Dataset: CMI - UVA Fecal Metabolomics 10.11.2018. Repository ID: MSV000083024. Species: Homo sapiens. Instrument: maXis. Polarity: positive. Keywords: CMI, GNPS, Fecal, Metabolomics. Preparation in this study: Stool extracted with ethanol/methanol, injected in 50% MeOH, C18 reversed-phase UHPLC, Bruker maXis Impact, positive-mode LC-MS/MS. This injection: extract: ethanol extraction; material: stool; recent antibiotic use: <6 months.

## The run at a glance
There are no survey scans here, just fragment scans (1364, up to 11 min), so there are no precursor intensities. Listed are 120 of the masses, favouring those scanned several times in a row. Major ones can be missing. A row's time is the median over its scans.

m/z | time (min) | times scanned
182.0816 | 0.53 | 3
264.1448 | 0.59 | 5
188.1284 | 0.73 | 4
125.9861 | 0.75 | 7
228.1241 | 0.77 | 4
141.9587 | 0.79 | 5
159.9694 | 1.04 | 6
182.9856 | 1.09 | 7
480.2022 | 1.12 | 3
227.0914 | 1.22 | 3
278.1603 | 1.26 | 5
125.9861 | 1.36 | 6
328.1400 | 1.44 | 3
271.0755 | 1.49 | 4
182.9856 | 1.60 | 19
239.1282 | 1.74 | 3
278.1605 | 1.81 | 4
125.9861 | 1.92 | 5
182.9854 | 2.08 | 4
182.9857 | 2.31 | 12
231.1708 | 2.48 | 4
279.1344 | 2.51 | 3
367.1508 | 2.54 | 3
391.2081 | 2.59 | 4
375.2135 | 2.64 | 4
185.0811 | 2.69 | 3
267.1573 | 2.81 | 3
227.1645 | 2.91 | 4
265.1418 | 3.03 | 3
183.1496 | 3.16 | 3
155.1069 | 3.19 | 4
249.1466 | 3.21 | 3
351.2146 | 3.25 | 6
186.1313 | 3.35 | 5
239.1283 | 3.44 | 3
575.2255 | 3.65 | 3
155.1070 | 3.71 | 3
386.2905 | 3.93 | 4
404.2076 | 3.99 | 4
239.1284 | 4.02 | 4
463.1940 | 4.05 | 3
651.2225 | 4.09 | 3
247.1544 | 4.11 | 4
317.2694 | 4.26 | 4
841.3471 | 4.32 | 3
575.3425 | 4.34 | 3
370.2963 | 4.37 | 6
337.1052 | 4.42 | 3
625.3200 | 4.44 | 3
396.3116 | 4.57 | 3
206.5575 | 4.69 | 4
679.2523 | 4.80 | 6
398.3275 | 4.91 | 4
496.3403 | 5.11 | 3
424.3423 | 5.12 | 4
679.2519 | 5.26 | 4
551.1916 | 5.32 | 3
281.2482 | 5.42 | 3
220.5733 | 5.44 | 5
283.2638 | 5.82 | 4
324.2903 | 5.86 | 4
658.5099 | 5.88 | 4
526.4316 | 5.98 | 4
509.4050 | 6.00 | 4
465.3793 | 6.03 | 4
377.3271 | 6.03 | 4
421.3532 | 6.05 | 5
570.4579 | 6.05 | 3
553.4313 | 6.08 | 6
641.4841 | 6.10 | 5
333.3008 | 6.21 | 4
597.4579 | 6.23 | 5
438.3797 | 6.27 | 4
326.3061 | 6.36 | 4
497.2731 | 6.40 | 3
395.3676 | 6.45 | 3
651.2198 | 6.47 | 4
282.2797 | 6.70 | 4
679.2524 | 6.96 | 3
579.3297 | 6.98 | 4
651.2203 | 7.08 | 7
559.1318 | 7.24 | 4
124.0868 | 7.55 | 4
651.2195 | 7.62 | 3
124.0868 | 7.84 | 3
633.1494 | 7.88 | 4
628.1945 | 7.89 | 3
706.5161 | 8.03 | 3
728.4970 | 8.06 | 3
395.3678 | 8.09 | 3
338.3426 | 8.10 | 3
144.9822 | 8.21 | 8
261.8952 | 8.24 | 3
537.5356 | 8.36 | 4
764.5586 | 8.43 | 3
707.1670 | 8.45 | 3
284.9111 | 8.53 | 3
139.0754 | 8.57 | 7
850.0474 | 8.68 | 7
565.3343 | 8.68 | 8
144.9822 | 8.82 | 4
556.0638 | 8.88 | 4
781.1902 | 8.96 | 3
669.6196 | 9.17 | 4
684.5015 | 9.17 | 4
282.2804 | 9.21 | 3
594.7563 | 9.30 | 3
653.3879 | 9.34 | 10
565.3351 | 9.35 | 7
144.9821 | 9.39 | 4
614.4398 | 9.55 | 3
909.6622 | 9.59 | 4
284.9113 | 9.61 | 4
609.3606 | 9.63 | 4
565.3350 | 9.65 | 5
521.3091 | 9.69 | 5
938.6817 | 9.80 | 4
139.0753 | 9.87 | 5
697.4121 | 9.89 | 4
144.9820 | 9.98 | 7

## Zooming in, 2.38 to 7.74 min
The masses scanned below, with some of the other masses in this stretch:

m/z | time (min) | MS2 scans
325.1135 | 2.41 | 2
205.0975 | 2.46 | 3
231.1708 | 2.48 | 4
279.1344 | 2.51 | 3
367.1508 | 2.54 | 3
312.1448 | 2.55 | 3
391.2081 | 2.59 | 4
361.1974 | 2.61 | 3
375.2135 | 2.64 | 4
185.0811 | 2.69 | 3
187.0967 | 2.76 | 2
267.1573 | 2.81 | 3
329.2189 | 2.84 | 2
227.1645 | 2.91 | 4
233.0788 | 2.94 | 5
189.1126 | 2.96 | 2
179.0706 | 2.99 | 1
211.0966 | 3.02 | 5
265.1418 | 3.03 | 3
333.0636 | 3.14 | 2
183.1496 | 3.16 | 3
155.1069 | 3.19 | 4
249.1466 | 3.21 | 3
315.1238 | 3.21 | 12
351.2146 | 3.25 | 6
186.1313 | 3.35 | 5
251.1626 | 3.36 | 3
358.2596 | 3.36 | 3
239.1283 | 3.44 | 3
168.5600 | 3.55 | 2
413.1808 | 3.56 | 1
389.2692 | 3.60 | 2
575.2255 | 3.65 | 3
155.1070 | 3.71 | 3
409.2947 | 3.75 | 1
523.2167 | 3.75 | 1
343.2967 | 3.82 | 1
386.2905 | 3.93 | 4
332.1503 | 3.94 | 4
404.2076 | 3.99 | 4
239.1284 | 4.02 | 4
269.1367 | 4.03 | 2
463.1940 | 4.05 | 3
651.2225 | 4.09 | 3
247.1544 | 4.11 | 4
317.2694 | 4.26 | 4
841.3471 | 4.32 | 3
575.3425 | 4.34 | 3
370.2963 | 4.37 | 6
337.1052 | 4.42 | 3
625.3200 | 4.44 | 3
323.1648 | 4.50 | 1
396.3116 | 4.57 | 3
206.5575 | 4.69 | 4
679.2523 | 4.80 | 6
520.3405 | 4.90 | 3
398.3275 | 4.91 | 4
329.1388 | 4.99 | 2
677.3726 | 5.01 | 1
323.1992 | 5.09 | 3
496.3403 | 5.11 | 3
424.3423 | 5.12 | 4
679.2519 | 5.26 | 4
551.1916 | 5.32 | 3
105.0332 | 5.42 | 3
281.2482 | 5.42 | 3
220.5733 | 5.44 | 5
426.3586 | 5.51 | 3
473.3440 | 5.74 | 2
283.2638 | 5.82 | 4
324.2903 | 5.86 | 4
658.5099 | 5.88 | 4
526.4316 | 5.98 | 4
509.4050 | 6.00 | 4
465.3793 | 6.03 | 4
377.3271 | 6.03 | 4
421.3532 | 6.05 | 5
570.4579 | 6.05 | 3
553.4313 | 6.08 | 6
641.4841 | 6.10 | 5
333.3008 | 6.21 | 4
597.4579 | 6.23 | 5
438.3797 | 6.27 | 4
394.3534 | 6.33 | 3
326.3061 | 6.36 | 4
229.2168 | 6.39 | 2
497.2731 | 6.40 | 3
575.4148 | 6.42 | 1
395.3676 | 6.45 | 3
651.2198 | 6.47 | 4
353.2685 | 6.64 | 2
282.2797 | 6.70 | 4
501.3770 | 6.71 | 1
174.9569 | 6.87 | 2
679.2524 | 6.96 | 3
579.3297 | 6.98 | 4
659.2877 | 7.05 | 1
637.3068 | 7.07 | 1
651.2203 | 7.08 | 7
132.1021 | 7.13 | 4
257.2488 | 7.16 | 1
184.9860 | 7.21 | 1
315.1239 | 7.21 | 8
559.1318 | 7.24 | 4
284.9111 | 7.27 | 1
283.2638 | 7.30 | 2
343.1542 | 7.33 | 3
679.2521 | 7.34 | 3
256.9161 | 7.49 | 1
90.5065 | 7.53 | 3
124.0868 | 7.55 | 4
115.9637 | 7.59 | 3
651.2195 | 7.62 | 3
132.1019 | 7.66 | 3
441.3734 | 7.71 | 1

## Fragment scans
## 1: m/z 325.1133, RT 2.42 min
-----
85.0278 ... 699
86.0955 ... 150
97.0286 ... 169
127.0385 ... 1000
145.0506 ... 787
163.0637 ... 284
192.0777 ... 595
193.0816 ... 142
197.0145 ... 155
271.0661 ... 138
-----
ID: Losses from the precursor: C6H12O6 to 145.0506. Small ions: 145.0506 C7H5N4+, 127.0385 C6H7O3+, 97.0286 C5H5O2+.

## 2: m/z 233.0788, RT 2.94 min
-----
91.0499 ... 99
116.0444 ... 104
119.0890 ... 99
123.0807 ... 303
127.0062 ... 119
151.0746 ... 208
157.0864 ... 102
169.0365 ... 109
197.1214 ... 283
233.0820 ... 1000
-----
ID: Small ions: 157.0864 C8H13O3+, 123.0807 C8H11O+.

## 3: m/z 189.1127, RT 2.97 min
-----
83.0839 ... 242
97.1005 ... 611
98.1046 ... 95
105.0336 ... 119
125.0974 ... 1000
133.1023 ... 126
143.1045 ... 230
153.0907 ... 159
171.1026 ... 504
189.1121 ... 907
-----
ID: Ion formula C9H17O4+; adduct and structure open. A better scan would help confirm this.

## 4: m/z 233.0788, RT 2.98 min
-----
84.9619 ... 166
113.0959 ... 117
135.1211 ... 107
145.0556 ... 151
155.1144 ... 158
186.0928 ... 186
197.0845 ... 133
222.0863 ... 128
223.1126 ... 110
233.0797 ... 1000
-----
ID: Ion formula probably C11H14NaO4+. A better scan would help confirm this.

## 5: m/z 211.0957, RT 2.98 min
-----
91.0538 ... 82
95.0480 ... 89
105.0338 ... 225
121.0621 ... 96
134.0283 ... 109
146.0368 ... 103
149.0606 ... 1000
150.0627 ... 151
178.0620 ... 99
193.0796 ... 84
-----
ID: Small ions: 91.0538 C7H7+.

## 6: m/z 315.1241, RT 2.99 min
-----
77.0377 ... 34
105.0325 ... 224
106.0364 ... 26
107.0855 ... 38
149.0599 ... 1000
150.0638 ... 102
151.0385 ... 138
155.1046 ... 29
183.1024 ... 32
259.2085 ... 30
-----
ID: Likely Diethylene glycol dibenzoate, O=C(OCCOCCOC(=O)c1ccccc1)c1ccccc1 or a close isomer (C18H18O5, [M+H]+).
Annotated peaks:
- 105.0325 = C7H5O+
- 149.0599 = C9H9O2+
- 151.0385 = C8H7O3+
Chance of each structure for C18H18O5 [M+H]+:
- Diethylene glycol dibenzoate, O=C(OCCOCCOC(=O)c1ccccc1)c1ccccc1, p=42%
- something else, p=58%

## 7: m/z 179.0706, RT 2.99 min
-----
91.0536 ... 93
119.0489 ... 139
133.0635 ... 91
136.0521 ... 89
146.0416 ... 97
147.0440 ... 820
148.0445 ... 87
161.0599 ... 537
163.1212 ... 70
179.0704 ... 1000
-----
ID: Ion formula C10H11O3+; adduct and structure open. A better scan would help confirm this.
Annotated peaks:
- 91.0536 = C7H7+ (loss of C3H4O3)
- 119.0489 = C8H7O+ (loss of C2H4O2)
- 136.0521 = C8H8O2+•
- 147.0440 = C9H7O2+ (loss of CH4O)
- 161.0599 = C10H9O2+ (loss of H2O)
- 179.0704 = precursor
Chance of each structure for C10H10O3 [M+H]+:
- Coniferyl aldehyde, COc1cc(C=CC=O)ccc1O, p=19%
- Methyl 4-hydroxycinnamate, COC(=O)C=Cc1ccc(O)cc1, p=11%
- 3-(3-hydroxy-4-methoxyphenyl)prop-2-enal, COc1ccc(C=CC=O)cc1O, p=7%
- 3-(3-hydroxy-2-methoxyphenyl)prop-2-enal, COc1c(O)cccc1C=CC=O, p=5%
- something else, p=58%

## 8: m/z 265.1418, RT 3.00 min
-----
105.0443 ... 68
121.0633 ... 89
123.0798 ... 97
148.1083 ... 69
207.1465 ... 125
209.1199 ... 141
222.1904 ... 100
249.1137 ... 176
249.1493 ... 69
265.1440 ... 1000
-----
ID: Small ions: 148.1083 C5H14N3O2+, 105.0443 C6H5N2+.

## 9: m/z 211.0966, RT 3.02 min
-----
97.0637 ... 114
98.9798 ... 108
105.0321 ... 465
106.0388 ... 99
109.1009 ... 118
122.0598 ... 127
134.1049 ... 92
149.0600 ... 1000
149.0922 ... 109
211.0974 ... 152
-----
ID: Ion formula probably C11H15O4+.
Annotated peaks:
- 109.1009 = C8H13+
- 149.0600 = C9H9O2+ (loss of C2H6O2)
- 211.0974 = precursor
Chance of each structure for C11H14O4 [M+H]+:
- 2-(2-Hydroxyethoxy)ethyl benzoate, O=C(OCCOCCO)c1ccccc1, p=10%
- something else, p=90%

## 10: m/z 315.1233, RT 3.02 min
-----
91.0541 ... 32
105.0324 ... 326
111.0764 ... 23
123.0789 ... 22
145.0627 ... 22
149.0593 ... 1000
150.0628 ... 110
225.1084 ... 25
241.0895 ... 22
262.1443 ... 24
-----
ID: Tentatively Diethylene glycol dibenzoate, O=C(OCCOCCOC(=O)c1ccccc1)c1ccccc1 or a related isomer (C18H18O5, [M+H]+). A better scan would help confirm this.
Annotated peaks:
- 149.0593 = C9H9O2+
Chance of each structure for C18H18O5 [M+H]+:
- Diethylene glycol dibenzoate, O=C(OCCOCCOC(=O)c1ccccc1)c1ccccc1, p=46%
- something else, p=54%

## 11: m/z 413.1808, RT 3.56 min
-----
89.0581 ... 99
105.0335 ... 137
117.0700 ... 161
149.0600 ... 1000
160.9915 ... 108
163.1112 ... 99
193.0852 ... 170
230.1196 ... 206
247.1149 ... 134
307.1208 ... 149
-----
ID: Ion formula probably C20H29O9+. Another ion of the same compound would help confirm this.
Annotated peaks:
- 105.0335 = C7H5O+
- 117.0700 = C9H9+
- 149.0600 = C9H9O2+
- 163.1112 = C11H15O+
- 193.0852 = C11H13O3+

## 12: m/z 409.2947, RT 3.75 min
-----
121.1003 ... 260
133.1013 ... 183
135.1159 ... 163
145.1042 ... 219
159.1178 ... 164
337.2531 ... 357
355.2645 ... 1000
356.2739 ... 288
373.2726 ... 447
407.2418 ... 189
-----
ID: Ion formula C24H41O5+; adduct and structure open.

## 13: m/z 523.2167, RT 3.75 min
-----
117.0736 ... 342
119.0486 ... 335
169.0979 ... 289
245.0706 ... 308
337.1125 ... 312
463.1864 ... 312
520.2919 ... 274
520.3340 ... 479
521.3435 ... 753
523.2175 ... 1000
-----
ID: No confident match or formula.

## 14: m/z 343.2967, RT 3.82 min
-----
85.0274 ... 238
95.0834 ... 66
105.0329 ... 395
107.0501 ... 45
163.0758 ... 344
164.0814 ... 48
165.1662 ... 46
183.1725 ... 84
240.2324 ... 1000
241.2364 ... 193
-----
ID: Tentative formulas, best first: C19H39N2O3+ 0.25.

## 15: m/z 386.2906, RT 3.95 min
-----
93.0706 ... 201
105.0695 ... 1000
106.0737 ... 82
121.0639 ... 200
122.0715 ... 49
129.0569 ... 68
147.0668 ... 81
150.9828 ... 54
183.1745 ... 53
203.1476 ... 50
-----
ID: Ion formula probably C21H40NO5+.
Annotated peaks:
- 93.0706 = C7H9+
- 105.0695 = C8H9+
- 121.0639 = C8H9O+
- 183.1745 = C12H23O+

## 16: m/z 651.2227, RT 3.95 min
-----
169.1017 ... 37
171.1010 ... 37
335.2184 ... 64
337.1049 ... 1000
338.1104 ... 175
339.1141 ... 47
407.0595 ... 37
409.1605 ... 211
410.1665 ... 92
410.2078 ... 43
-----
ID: Ion formula probably C36H36NaO10+. A better scan would help confirm this.
Annotated peaks:
- 337.1049 = C18H18NaO5+

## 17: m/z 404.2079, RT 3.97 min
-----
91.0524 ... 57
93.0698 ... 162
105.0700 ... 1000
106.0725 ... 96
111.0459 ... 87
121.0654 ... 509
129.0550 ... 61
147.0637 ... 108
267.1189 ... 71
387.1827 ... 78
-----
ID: Ion C23H26N5O2+, likely [M+H]+ of C23H25N5O2; structure open. A better scan would help confirm this.
Annotated peaks:
- 93.0698 = C7H9+
- 105.0700 = C8H9+
- 121.0654 = C8H9O+
- 387.1827 = C23H23N4O2+ (loss of NH3)

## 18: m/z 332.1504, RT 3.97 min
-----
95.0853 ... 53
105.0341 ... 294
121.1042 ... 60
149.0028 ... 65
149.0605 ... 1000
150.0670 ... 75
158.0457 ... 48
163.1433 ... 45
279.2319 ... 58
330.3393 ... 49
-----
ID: Ion formula C18H22NO5+; adduct and structure open. A better scan would help confirm this.
Annotated peaks:
- 95.0853 = C7H11+
- 105.0341 = C7H5O+
- 149.0605 = C9H9O2+
- 158.0457 = C6H8NO4+

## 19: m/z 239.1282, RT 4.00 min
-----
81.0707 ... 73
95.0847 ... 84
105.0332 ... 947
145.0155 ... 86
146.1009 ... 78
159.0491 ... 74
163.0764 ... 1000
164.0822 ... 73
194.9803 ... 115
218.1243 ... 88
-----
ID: Ion formula C13H19O4+; adduct and structure open. A better scan would help confirm this.

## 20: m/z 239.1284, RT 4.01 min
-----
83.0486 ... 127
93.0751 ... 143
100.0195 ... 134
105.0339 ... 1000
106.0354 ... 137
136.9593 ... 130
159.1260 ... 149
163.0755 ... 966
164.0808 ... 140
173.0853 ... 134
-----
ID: Ion C13H19O4+, likely [M+H]+ of C13H18O4; structure open.
Annotated peaks:
- 83.0486 = C5H7O+
- 105.0339 = C7H5O+
- 163.0755 = C10H11O2+ (loss of C3H8O2)
Chance of each structure for C13H18O4 [M+H]+:
- 1-(2-hydroxypropoxy)propan-2-yl benzoate, CC(O)COCC(C)OC(=O)c1ccccc1, p=31%
- 1-(1-hydroxypropan-2-yloxy)propan-2-yl benzoate, CC(CO)OCC(C)OC(=O)c1ccccc1, p=3%
- something else, p=66%

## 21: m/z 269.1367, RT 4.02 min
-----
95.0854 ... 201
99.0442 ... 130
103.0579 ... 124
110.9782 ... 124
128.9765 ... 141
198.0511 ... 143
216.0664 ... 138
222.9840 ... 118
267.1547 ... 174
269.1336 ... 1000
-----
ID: Small ions: 99.0442 C5H7O2+, 95.0854 C7H11+.

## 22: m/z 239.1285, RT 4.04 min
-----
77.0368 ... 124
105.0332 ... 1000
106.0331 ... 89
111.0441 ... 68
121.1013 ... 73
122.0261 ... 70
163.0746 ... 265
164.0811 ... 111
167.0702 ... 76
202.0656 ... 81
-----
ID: Ion formula probably C13H19O4+. Class: Benzene and substituted derivatives.
Annotated peaks:
- 105.0332 = C7H5O+
- 111.0441 = C6H7O2+
- 121.1013 = C9H13+
- 163.0746 = C10H11O2+ (loss of C3H8O2)
- 167.0702 = C9H11O3+ (loss of C4H8O)

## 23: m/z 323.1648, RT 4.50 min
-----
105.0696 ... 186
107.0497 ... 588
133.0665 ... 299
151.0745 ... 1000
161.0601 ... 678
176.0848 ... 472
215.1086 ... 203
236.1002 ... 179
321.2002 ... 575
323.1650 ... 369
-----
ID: Ion formula probably C21H23O3+.

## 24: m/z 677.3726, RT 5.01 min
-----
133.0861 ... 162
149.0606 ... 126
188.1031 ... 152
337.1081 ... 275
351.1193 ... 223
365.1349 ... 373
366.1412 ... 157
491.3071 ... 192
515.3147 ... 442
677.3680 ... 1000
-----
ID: Small ions: 133.0861 C6H13O3+. Commonly read as 133.0861 (polyethylene glycol unit), though other structures fit.

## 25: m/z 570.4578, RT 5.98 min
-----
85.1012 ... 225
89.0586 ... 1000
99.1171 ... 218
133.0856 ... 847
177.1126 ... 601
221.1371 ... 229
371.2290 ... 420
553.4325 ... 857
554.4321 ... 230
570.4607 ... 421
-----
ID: Ion C29H64NO9+, likely [M+NH4]+ of C29H60O9; structure open.
Annotated peaks:
- 85.1012 = C6H13+
- 99.1171 = C7H15+
- 133.0856 = C6H13O3+
- 177.1126 = C8H17O4+
- 553.4325 = C29H61O9+ (loss of NH3)
- 570.4607 = precursor
Chance of each structure for C29H60O9 [M+NH4]+:
- CCCCCCCCCCCCCOCCOCCOCCOCCOCCOCCOCCOCCO, p=33%
- CC(C)CCCCCCCCCCOCCOCCOCCOCCOCCOCCOCCOCCO, p=7%
- something else, p=60%

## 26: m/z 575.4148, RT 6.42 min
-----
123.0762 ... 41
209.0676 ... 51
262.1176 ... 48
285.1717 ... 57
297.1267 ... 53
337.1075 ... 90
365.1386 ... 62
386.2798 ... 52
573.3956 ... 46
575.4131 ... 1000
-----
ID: Unassigned.

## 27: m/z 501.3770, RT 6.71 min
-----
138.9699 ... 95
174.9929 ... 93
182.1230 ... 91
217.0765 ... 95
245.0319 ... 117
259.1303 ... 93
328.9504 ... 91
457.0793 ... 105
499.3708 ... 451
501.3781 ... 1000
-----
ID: Unassigned.

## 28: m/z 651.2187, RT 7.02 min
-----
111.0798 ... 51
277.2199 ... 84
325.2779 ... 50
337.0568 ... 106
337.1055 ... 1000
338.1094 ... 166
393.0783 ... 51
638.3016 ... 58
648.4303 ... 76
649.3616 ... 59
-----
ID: Ion formula probably C36H36NaO10+. A better scan would help confirm this.
Annotated peaks:
- 111.0798 = C7H11O+
- 337.1055 = C18H18NaO5+
- 393.0783 = C16H18NaO10+

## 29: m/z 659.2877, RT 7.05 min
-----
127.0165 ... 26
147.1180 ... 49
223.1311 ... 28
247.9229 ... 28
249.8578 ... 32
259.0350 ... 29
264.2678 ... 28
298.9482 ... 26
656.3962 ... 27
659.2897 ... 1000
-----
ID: Ion formula probably C33H50NaO8P2+. Another ion of the same compound would help confirm this.

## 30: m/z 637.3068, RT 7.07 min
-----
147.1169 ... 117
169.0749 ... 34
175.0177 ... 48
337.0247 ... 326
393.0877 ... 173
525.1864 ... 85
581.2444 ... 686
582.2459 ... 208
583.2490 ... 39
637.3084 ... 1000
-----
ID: Ion formula probably C33H51O8P2+.
Annotated peaks:
- 147.1169 = C11H15+
- 337.0247 = C11H15O8P2+
- 581.2444 = C29H43O8P2+ (loss of C4H8)
- 637.3084 = precursor
Chance of each structure for C33H50O8P2 [M+H]+:
- CC(C)(C)c1ccc(OP2(=O)OCC3(CO2)COP(=O)(Oc2ccc(C(C)(C)C)cc2C(C)(C)C)OC3)c(C(C)(C)C)c1, p=47%
- something else, p=53%

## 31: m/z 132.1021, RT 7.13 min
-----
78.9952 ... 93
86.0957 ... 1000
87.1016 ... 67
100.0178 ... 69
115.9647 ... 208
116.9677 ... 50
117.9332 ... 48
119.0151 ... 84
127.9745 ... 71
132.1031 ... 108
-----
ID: Tentatively Leucine, CC(C)CC(N)C(=O)O or a related isomer (C6H13NO2, [M+H]+).
Annotated peaks:
- 86.0957 = C5H12N+ (loss of CH2O2)
- 132.1031 = precursor

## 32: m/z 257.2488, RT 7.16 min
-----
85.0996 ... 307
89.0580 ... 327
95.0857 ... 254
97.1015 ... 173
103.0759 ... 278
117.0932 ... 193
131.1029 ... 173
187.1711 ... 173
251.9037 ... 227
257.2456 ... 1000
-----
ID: Small ions: 97.1015 C7H13+.

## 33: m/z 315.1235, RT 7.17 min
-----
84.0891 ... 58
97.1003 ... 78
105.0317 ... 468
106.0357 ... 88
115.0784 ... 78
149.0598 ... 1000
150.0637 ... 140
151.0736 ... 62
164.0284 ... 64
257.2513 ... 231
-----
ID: Likely Diethylene glycol dibenzoate, O=C(OCCOCCOC(=O)c1ccccc1)c1ccccc1 or a close isomer (C18H18O5, [M+H]+).
Annotated peaks:
- 97.1003 = C7H13+
- 149.0598 = C9H9O2+
Chance of each structure for C18H18O5 [M+H]+:
- Diethylene glycol dibenzoate, O=C(OCCOCCOC(=O)c1ccccc1)c1ccccc1, p=43%
- something else, p=57%

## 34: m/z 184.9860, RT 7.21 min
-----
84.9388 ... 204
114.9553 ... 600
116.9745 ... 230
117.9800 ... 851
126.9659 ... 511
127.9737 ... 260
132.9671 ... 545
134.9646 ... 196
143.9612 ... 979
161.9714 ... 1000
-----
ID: Likely inorganic or metal-containing ion.

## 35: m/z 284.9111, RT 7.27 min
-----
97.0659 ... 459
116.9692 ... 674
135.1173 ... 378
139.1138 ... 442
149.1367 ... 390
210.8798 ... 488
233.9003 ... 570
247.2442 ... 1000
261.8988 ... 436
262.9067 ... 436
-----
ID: No annotation.

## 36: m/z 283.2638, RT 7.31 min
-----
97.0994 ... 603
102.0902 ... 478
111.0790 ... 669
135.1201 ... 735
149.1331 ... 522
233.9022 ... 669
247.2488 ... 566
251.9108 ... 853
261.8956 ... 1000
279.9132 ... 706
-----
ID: Ion formula probably C18H35O2+. Some main peaks are unassigned, so the spectrum may be mixed.

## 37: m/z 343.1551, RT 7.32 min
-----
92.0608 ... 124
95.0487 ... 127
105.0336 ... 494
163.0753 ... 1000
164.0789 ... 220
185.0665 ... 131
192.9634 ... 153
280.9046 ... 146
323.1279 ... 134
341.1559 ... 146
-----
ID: Tentatively Di(propylene glycol) dibenzoate, CC(COCC(C)OC(=O)c1ccccc1)OC(=O)c1ccccc1 or a related isomer (C20H22O5, [M+H]+).

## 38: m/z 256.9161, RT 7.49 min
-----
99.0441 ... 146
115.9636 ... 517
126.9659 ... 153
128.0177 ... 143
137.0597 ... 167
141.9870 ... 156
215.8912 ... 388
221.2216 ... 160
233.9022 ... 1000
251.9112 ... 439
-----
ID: Likely inorganic or metal-containing ion.

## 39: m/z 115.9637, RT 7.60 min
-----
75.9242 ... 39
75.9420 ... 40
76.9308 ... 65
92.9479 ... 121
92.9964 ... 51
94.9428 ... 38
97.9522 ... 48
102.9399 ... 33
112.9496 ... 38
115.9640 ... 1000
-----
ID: Likely inorganic or metal-containing ion.

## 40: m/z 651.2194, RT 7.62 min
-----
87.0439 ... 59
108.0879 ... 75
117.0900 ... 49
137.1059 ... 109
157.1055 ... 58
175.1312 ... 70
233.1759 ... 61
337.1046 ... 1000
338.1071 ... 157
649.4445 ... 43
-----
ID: Ion formula probably C36H36NaO10+. A better scan would help confirm this.
Annotated peaks:
- 87.0439 = C4H7O2+
- 117.0900 = C6H13O2+
- 337.1046 = C18H18NaO5+

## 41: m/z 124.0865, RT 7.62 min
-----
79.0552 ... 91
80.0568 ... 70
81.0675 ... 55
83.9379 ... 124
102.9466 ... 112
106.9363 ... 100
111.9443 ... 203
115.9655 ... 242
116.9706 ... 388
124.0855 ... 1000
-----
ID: Ion formula probably C6H10N3+. A better scan would help confirm this.

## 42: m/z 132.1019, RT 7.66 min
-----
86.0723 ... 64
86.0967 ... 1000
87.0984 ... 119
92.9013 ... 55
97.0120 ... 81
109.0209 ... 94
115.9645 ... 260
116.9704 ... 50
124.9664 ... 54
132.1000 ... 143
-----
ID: Tentatively Leucine, CC(C)CC(N)C(=O)O or a related isomer (C6H13NO2, [M+H]+).
Annotated peaks:
- 86.0967 = C5H12N+ (loss of CH2O2)

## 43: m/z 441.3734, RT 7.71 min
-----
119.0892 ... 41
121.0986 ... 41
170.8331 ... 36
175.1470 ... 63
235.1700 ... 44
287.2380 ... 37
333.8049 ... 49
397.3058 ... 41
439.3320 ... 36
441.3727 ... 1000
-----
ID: Ion formula probably C30H49O2+.

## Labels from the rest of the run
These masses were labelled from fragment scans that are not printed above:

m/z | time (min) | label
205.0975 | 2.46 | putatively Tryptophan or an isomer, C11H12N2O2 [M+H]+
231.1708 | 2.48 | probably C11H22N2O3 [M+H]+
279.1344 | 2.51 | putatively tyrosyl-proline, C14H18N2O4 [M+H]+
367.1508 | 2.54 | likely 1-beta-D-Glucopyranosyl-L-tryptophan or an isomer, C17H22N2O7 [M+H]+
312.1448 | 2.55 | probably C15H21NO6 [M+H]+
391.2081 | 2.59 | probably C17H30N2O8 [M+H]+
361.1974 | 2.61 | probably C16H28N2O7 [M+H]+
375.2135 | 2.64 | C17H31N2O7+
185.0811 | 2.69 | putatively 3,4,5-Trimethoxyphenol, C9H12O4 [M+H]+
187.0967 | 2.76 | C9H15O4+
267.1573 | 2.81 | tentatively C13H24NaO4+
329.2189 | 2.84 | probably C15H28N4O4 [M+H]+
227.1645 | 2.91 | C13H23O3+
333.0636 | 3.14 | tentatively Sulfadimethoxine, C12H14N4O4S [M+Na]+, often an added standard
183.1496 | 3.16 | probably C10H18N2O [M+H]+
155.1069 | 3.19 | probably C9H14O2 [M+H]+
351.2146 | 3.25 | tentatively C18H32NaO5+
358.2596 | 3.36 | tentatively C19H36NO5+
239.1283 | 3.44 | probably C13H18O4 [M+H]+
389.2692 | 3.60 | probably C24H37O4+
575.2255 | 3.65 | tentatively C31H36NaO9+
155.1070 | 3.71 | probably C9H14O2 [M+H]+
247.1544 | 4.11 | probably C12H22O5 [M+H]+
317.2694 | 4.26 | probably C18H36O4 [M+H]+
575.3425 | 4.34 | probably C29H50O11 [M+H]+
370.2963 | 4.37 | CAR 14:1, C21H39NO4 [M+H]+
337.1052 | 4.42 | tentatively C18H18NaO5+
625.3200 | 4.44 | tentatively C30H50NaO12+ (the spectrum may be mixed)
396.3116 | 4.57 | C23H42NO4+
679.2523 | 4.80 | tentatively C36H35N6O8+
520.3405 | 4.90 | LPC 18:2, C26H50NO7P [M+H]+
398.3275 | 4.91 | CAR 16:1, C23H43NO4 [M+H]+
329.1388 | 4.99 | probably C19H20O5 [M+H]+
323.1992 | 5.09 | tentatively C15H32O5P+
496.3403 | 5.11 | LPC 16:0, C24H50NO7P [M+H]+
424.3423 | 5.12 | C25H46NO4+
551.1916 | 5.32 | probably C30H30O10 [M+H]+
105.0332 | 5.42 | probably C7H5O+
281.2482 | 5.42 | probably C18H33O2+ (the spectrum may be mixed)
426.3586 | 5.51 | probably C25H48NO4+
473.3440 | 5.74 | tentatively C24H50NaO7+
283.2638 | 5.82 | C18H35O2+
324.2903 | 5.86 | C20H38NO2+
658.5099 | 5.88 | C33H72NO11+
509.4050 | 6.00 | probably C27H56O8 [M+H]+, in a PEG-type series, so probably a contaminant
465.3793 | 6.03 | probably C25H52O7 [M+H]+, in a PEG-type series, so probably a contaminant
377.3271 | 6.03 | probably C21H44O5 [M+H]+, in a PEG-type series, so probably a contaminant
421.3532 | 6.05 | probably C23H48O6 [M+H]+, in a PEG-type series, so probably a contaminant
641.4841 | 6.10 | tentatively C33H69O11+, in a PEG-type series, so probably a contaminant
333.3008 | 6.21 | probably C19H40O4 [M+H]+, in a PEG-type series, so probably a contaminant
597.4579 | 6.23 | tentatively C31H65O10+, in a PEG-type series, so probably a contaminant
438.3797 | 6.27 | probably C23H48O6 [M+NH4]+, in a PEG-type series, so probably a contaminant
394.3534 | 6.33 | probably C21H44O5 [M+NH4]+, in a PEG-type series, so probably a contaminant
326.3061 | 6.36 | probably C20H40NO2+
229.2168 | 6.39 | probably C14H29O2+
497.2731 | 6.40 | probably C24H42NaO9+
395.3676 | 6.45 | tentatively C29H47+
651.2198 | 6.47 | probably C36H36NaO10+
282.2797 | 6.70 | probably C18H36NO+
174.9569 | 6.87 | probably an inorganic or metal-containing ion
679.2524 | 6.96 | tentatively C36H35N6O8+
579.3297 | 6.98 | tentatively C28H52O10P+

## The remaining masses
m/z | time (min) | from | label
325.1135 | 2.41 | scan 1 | unknown
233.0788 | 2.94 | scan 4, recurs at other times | tentatively C11H14NaO4+ (perhaps background, or a peak's tail)
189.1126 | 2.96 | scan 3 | probably C9H17O4+
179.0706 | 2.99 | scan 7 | probably C10H11O3+
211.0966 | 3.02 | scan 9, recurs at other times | tentatively C11H15O4+ (perhaps background, or a peak's tail)
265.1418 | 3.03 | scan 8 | unknown
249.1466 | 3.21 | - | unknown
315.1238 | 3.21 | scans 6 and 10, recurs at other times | likely Diethylene glycol dibenzoate or an isomer, C18H18O5 [M+H]+, usually a lab contaminant (perhaps background, or a peak's tail)
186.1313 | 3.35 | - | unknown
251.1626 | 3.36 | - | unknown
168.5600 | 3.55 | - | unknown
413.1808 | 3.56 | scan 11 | tentatively C20H29O9+
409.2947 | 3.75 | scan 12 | probably C24H41O5+
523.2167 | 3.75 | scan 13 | unknown
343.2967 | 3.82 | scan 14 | unknown
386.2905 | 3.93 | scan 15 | tentatively C21H40NO5+
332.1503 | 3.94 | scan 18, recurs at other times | probably C18H22NO5+ (perhaps background, or a peak's tail)
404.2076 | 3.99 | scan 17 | probably C23H25N5O2 [M+H]+
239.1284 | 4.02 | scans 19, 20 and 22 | probably C13H18O4 [M+H]+
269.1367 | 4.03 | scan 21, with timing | probably [M+Na]+ of the molecule that gives 247.1544 (C12H22O5)
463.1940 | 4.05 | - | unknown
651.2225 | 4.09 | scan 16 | tentatively C36H36NaO10+
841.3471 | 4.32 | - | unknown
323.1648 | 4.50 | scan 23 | tentatively C21H23O3+
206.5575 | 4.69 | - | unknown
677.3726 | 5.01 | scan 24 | unknown
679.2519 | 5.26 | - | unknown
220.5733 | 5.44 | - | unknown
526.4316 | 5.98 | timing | probably [M+NH4]+ of the molecule that gives 509.4050 (C27H56O8), in a PEG-type series, so probably a contaminant
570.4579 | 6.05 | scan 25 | probably C29H60O9 [M+NH4]+, in a PEG-type series, so probably a contaminant
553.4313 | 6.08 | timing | probably [M+H]+ of the molecule that gives 570.4579 (C29H60O9), in a PEG-type series, so probably a contaminant
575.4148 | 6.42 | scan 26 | unknown
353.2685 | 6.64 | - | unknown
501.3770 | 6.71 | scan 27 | unknown
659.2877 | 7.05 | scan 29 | tentatively C33H50NaO8P2+
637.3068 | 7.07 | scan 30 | tentatively C33H51O8P2+
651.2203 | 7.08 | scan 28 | tentatively C36H36NaO10+
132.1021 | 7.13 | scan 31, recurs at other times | tentatively Leucine or an isomer, C6H13NO2 [M+H]+ (perhaps background, or a peak's tail)
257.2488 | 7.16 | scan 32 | unknown
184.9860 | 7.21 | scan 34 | probably an inorganic or metal-containing ion
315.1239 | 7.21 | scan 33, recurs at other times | likely Diethylene glycol dibenzoate or an isomer, C18H18O5 [M+H]+, usually a lab contaminant (perhaps background, or a peak's tail)
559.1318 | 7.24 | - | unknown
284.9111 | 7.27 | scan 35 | unknown
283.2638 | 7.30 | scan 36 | tentatively C18H35O2+ (the spectrum may be mixed)
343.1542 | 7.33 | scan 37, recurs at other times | tentatively Di(propylene glycol) dibenzoate or an isomer, C20H22O5 [M+H]+, usually a lab contaminant (perhaps background, or a peak's tail)
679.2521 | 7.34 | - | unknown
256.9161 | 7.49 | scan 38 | probably an inorganic or metal-containing ion
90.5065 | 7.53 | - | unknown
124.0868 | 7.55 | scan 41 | tentatively C6H10N3+
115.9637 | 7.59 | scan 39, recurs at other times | probably an inorganic or metal-containing ion (perhaps background, or a peak's tail)
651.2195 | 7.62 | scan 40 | tentatively C36H36NaO10+
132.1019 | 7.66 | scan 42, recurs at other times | tentatively Leucine or an isomer, C6H13NO2 [M+H]+ (perhaps background, or a peak's tail)
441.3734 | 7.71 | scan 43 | tentatively C30H49O2+

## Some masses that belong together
- At 4.11 min, 2 masses probably come from one molecule, C12H22O5: 247.1544 [M+H]+ and 269.1367 [M+Na]+.
- At 6.00 min, 2 masses probably come from one molecule, C27H56O8, in a PEG-type series, so probably a contaminant: 509.4050 [M+H]+ and 526.4316 [M+NH4]+.
- At 6.05 min, 2 masses probably come from one molecule, C29H60O9, in a PEG-type series, so probably a contaminant: 570.4579 [M+NH4]+ and 553.4313 [M+H]+.